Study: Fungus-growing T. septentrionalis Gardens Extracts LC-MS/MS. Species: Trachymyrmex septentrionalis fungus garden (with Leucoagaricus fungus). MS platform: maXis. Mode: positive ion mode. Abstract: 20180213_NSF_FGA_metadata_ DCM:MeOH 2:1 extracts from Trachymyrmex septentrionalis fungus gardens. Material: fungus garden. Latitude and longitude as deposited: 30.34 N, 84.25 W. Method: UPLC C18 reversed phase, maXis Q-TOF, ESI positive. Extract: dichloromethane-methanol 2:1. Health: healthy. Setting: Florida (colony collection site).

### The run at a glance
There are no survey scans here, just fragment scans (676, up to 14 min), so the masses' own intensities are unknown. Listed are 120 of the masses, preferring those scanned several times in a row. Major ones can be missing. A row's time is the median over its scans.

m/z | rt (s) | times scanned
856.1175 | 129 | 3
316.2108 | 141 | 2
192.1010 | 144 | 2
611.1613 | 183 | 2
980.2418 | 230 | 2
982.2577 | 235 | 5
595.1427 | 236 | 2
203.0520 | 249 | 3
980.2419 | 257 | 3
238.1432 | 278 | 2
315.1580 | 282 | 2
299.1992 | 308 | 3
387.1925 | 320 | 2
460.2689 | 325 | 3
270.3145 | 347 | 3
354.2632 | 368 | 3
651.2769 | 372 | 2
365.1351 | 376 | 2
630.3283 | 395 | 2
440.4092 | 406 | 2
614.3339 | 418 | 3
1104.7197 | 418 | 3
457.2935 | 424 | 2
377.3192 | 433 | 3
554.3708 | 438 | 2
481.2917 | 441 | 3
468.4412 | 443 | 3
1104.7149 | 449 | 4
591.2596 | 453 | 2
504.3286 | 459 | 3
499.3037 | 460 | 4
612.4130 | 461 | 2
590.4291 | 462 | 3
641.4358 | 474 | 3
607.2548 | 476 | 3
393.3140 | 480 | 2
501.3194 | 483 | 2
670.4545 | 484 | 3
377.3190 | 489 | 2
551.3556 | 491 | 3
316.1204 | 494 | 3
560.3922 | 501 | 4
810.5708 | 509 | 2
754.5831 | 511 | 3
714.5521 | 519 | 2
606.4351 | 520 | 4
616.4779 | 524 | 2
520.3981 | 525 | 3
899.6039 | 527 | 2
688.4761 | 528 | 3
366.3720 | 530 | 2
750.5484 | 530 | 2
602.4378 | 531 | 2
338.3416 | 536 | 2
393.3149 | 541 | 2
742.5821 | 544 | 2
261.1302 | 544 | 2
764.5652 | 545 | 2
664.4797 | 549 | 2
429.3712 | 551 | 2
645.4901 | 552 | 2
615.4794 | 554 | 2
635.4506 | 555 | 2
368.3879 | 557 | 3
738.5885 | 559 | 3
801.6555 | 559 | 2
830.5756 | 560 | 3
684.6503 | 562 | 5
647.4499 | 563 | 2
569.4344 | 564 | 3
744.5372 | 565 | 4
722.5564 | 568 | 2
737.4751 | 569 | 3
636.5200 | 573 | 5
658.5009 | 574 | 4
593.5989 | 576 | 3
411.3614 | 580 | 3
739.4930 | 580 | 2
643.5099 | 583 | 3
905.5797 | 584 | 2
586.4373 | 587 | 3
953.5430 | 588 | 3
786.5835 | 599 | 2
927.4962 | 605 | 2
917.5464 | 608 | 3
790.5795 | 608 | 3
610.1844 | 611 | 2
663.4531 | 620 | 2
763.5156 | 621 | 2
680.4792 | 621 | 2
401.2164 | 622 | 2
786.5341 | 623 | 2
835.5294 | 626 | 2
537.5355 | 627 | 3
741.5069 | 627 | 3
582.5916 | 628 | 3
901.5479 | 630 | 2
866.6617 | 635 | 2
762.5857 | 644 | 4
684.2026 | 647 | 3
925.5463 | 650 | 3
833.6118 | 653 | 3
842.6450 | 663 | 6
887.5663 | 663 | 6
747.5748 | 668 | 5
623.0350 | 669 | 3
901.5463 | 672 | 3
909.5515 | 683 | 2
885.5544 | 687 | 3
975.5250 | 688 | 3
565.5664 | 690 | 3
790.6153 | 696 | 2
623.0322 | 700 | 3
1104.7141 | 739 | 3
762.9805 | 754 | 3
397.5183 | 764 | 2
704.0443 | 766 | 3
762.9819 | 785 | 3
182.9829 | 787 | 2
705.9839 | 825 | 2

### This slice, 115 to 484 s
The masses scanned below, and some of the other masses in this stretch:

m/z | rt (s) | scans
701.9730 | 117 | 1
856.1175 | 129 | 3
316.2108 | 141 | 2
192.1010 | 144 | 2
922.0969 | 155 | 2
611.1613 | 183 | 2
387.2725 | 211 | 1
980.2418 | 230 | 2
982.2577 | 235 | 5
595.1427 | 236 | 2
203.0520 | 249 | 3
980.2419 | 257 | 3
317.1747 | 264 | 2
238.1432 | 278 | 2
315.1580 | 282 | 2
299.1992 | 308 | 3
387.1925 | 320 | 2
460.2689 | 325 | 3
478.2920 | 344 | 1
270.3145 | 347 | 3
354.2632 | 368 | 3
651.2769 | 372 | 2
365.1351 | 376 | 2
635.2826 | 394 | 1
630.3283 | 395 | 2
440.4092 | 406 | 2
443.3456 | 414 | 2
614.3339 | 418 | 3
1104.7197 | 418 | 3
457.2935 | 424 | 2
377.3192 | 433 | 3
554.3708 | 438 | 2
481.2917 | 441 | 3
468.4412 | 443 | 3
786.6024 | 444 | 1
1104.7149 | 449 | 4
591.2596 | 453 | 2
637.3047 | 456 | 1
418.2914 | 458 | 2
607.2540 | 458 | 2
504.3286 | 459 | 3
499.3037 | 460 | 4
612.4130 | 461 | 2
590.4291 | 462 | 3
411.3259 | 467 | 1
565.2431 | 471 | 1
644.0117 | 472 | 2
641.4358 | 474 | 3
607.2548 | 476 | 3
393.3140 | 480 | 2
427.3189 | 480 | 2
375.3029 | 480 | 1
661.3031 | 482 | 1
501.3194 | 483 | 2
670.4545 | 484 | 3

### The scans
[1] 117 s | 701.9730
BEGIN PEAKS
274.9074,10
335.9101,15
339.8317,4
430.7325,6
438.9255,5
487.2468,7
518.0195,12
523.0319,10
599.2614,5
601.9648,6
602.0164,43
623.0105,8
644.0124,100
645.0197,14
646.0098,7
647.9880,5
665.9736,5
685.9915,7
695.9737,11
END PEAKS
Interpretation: Level 4: C20H23BrFNO18 | [M+K]+.
Assigned peaks: m/z 601.9648 C17H17BrNO18+; m/z 602.0164 C19H22BrFNO15+; m/z 644.0124 C20H23BrNO18+; m/z 646.0098 C20H22BrFNO17+; m/z 647.9880 C19H20BrFNO18+

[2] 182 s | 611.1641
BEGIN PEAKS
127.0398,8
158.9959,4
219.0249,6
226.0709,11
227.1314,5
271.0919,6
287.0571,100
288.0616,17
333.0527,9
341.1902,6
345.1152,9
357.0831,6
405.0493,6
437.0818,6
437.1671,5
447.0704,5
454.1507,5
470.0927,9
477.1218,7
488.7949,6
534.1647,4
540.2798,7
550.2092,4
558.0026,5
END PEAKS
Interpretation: Best ion formula, uncertain: C27H31O16+. (p = 0.67).
Assigned peaks: m/z 127.0398 C6H7O3+; m/z 287.0571 C15H11O6+; m/z 357.0831 C15H17O10+; m/z 405.0493 C11H17O16+; m/z 447.0704 C24H15O9+

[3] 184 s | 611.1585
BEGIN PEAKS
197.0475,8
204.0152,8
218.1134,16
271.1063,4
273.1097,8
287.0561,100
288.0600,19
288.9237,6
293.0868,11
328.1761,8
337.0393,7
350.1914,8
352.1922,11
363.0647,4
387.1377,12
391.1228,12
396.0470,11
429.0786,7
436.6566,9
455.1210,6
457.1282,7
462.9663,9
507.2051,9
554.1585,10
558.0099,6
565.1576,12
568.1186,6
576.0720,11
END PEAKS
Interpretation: The ion is C27H31O16+. (p = 0.97).
Assigned peaks: m/z 287.0561 C15H11O6+; m/z 293.0868 C11H17O9+; m/z 337.0393 C11H13O12+; m/z 391.1228 C16H23O11+; m/z 429.0786 C21H17O10+; m/z 455.1210 C20H23O12+; m/z 565.1576 C26H29O14+

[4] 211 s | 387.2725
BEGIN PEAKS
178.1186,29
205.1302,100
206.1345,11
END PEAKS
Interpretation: The ion is C20H36N4NaO2+. (p = 0.98).
Assigned peaks: m/z 205.1302 C10H18N2NaO+

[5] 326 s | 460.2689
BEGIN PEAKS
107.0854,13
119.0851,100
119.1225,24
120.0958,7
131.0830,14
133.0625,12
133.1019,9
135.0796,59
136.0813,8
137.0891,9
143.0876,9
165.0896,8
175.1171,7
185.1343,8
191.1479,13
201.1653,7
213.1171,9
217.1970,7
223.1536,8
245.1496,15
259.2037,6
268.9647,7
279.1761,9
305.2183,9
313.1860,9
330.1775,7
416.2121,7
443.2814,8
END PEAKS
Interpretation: The ion is C26H38NO6+. (p = 0.97).
Assigned peaks: m/z 107.0854 C8H11+; m/z 119.0851 C9H11+; m/z 133.1019 C10H13+; m/z 135.0796 C9H11O+; m/z 201.1653 C15H21+; m/z 217.1970 C16H25+; m/z 223.1536 C10H23O5+; m/z 279.1761 C20H23O+

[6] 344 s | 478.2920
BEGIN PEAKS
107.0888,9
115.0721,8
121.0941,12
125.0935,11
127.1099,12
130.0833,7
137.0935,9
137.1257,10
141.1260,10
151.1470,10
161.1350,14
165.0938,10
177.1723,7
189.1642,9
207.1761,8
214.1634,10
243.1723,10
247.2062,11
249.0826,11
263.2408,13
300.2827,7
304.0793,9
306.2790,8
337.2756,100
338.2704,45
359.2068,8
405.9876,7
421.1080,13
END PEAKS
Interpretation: [M+H]+ of LPE 18:2, C23H44NO7P (rule-based lipid annotation).
Assigned peaks: m/z 151.1470 C11H19+; m/z 189.1642 C14H21+; m/z 207.1761 C14H23O+; m/z 247.2062 C17H27O+; m/z 306.2790 C20H36NO+; m/z 337.2756 C21H37O3+; m/z 338.2704 C20H36NO3+

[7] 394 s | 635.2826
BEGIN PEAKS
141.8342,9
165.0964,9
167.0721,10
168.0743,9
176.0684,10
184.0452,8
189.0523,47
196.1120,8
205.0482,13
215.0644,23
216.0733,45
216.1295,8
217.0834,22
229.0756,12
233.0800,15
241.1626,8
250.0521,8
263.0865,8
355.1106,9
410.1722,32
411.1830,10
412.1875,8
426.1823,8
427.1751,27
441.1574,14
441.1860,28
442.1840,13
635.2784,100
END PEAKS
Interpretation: Best ion formula, uncertain: C34H44NaO10+. (p = 0.80).
Assigned peaks: m/z 189.0523 C9H10NaO3+; m/z 217.0834 C11H14NaO3+; m/z 263.0865 C21H11+; m/z 411.1830 C24H27O6+; m/z 426.1823 C26H27NaO4+•; m/z 441.1574 C24H25O8+; m/z 441.1860 C23H30NaO7+; m/z 635.2784 C34H44NaO10+ (precursor)

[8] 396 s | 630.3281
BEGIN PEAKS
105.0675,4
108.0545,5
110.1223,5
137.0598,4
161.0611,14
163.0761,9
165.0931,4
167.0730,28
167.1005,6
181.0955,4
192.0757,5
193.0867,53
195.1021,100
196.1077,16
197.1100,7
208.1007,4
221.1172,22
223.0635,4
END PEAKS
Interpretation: Best ion formula, uncertain: C34H48NO10+. Another ion of the same compound would help confirm this. (p = 0.79).
Assigned peaks: m/z 137.0598 C8H9O2+; m/z 161.0611 C10H9O2+; m/z 163.0761 C10H11O2+; m/z 167.0730 C12H9N+•; m/z 193.0867 C11H13O3+; m/z 195.1021 C11H15O3+; m/z 221.1172 C13H17O3+

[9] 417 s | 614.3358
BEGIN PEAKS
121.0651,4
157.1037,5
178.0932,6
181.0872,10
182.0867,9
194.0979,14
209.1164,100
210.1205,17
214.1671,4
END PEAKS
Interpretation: Ion C34H48NO9+, likely [M+NH4]+ of C34H44O9; structure open. This scan alone may not settle the call. (p = 0.70).
Candidates for C34H44O9 [M+NH4]+, with the chance of each: CC=Cc1cc(OC)c(OC(C)Cc2cc(OC)c(OC(C)Cc3cc(OC)c(OC)c(OC)c3)c(OC)c2)c(OC)c1 (0.24); something else (0.76)
Assigned peaks: m/z 121.0651 C8H9O+; m/z 181.0872 C10H13O3+; m/z 194.0979 C14H12N+; m/z 209.1164 C12H17O3+

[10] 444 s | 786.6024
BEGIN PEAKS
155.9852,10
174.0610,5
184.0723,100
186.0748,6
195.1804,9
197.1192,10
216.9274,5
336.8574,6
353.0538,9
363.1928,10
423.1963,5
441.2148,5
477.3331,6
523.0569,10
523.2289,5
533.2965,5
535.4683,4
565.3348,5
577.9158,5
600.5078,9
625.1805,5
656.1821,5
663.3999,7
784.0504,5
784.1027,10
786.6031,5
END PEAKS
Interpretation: PC 36:2, C44H84NO8P, [M+H]+; phosphatidylcholine by its class-specific fragments.
Assigned peaks: m/z 155.9852 C5H3NO3P+; m/z 184.0723 C5H15NO4P+; m/z 363.1928 C17H32O6P+; m/z 477.3331 C25H50O6P+; m/z 600.5078 C35H71NO4P+; m/z 786.6031 C44H85NO8P+ (precursor)

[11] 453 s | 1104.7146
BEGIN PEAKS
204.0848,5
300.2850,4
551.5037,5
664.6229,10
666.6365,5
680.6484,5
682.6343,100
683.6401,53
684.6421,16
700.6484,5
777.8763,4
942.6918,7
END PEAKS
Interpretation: Tentatively MIPC-D (C24), CCCCCCCCCCCCCCCCCCCCCC(O)C(O)C(=O)NC(COP(=O)(O)OC1C(O)C(O)C(O)C(O)C1OC1OC(CO)C(O)C(O)C1O)C(O)C(O)CCCCCCCCCCCCCC or a related isomer (C54H106NO19P, [M+H]+). (p = 0.52).
Candidates for C54H106NO19P [M+H]+, with the chance of each: MIPC-D (C24), CCCCCCCCCCCCCCCCCCCCCC(O)C(O)C(=O)NC(COP(=O)(O)OC1C(O)C(O)C(O)C(O)C1OC1OC(CO)C(O)C(O)C1O)C(O)C(O)CCCCCCCCCCCCCC (0.10); something else (0.90)
Assigned peaks: m/z 664.6229 C42H82NO4+; m/z 682.6343 C42H84NO5+; m/z 700.6484 C42H86NO6+; m/z 942.6918 C52H96NO13+

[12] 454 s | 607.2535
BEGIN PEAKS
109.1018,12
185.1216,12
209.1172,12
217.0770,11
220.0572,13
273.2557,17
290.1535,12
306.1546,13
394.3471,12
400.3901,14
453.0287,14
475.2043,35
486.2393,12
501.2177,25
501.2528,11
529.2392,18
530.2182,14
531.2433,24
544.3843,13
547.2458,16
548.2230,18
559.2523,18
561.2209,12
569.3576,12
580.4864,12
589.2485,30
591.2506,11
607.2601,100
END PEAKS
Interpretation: Mass differences fit CH4S to 559.2523. Small ions: 109.1018 C8H13+.

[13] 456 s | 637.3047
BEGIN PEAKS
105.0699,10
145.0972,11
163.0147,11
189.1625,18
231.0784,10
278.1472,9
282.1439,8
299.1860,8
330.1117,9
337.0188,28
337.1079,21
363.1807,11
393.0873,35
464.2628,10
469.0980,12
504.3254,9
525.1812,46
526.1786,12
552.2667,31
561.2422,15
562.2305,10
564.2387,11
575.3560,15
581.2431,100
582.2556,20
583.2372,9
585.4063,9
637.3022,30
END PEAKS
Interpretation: Mass differences fit C4H8 to 581.2431. Small ions: 105.0699 C8H9+.

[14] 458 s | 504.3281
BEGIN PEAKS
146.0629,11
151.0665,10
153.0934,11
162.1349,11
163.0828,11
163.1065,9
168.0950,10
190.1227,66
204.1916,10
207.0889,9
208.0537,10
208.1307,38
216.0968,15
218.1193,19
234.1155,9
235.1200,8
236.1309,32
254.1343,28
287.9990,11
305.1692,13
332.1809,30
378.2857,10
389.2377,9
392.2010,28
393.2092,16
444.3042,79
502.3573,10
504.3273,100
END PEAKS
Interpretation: The ion is C27H47NNaO6+. This scan alone may not settle the call.

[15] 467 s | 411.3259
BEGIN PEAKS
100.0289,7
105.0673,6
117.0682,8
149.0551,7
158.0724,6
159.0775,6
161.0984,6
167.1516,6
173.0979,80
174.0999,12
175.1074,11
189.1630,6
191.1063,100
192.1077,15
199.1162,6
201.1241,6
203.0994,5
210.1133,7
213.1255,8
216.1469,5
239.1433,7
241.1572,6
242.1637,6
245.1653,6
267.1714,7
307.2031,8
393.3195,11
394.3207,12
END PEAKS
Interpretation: Best ion formula, uncertain: C28H43O2+. This scan alone may not settle the call.

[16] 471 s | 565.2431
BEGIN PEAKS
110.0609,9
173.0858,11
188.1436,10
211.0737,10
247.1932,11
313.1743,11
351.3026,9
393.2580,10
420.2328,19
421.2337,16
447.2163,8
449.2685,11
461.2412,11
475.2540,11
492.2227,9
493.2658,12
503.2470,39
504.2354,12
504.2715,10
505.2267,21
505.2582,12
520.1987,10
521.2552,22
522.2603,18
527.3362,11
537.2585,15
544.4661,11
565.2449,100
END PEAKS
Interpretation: Mass differences fit CO2 to 521.2552. Small ions: 110.0609 C6H8NO+.

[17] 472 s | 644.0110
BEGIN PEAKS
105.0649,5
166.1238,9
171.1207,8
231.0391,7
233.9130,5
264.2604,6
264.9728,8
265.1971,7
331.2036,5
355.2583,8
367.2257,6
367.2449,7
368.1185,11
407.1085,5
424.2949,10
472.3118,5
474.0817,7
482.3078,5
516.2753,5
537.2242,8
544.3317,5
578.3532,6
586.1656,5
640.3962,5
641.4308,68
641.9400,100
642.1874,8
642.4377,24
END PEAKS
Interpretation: Small ions: 166.1238 C10H16NO+, 105.0649 C3H9N2O2+.

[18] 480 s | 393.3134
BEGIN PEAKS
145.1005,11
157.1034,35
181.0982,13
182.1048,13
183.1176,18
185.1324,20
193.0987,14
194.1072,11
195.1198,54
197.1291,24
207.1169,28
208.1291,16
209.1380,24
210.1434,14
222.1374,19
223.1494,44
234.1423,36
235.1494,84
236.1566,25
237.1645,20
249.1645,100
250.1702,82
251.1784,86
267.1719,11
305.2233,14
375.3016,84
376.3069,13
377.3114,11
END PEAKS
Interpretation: Best ion formula, uncertain: C28H41O+. (p = 0.86).
Assigned peaks: m/z 145.1005 C11H13+; m/z 183.1176 C14H15+; m/z 185.1324 C14H17+; m/z 207.1169 C16H15+; m/z 223.1494 C17H19+; m/z 234.1423 C18H18+•; m/z 235.1494 C18H19+; m/z 236.1566 C18H20+•; m/z 237.1645 C18H21+; m/z 249.1645 C19H21+; m/z 250.1702 C19H22+•; m/z 251.1784 C19H23+

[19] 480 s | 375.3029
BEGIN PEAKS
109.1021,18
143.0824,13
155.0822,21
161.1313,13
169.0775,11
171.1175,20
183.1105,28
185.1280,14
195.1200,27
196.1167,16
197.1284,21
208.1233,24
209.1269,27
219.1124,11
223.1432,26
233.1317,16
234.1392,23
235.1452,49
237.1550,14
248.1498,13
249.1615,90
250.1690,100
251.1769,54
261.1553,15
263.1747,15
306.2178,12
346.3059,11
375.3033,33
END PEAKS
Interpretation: Best ion formula, uncertain: C28H39+. This scan alone may not settle the call. Much of the strong signal is not assigned to this ion.

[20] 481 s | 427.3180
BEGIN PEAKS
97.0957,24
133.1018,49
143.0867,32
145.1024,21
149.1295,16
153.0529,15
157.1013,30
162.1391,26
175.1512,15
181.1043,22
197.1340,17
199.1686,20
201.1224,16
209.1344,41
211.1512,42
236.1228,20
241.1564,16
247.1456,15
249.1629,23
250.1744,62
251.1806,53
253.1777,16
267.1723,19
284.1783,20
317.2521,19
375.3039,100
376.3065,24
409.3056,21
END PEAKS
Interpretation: Best ion formula, uncertain: C28H43O3+. This scan alone may not settle the call.

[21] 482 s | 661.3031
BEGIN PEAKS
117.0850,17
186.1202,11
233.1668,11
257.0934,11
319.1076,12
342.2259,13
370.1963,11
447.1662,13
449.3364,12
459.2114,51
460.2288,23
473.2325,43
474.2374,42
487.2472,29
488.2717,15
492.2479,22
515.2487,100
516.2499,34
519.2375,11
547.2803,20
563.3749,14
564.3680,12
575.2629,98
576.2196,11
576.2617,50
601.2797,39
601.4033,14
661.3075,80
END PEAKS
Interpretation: Mass differences fit C2H4O2 to 601.2797, C6H10O4 to 515.2487.

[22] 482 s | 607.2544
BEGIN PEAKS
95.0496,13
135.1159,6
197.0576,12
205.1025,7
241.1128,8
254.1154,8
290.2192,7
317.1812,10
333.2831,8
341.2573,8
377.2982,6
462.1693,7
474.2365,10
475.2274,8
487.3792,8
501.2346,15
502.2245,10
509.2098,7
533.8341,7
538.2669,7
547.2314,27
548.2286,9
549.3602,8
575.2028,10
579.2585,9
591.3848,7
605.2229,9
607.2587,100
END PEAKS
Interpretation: Mass differences fit CO to 579.2585, C2H4O2 to 547.2314.

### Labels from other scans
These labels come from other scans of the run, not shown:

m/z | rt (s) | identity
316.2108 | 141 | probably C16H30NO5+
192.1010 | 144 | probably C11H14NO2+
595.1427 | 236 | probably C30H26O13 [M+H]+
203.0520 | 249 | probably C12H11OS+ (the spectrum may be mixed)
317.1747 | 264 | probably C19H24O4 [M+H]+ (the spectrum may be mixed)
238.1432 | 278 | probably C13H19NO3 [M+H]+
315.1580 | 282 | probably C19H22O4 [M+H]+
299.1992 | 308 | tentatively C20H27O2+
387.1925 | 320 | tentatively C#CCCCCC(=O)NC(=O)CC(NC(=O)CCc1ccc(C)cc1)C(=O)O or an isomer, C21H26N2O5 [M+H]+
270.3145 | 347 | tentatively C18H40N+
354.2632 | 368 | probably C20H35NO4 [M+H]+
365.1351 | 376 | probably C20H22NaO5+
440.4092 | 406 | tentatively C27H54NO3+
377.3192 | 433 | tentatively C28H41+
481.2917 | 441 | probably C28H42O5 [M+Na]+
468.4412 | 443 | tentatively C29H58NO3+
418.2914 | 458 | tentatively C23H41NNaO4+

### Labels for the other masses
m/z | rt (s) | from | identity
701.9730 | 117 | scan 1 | probably C20H23BrFNO18 [M+K]+
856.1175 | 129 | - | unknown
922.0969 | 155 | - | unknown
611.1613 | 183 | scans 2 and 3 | tentatively C27H31O16+
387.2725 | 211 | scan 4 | C20H36N4NaO2+
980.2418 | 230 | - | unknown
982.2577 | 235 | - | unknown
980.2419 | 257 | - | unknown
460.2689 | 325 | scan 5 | C26H38NO6+
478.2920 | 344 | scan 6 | LPE 18:2, C23H44NO7P [M+H]+
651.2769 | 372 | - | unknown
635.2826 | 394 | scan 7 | tentatively C34H44NaO10+
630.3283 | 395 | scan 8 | tentatively C34H48NO10+
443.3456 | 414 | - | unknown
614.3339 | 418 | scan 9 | probably C34H44O9 [M+NH4]+
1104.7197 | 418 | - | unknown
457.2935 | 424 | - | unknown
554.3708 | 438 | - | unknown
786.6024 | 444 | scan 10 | PC 36:2, C44H84NO8P [M+H]+
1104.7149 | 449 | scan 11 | tentatively MIPC-D (C24) or an isomer, C54H106NO19P [M+H]+
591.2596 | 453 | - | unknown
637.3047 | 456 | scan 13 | unknown
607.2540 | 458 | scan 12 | unknown
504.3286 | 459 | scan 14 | probably C27H47NNaO6+
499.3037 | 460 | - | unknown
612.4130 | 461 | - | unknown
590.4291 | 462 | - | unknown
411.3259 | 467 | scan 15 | tentatively C28H43O2+
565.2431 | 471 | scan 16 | unknown
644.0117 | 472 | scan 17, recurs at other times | unknown (perhaps background, or a peak's tail)
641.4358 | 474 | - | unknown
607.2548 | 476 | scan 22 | unknown
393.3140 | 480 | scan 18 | tentatively C28H41O+
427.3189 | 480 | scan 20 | tentatively C28H43O3+
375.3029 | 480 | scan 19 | tentatively C28H39+ (the spectrum may be mixed)
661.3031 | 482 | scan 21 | unknown
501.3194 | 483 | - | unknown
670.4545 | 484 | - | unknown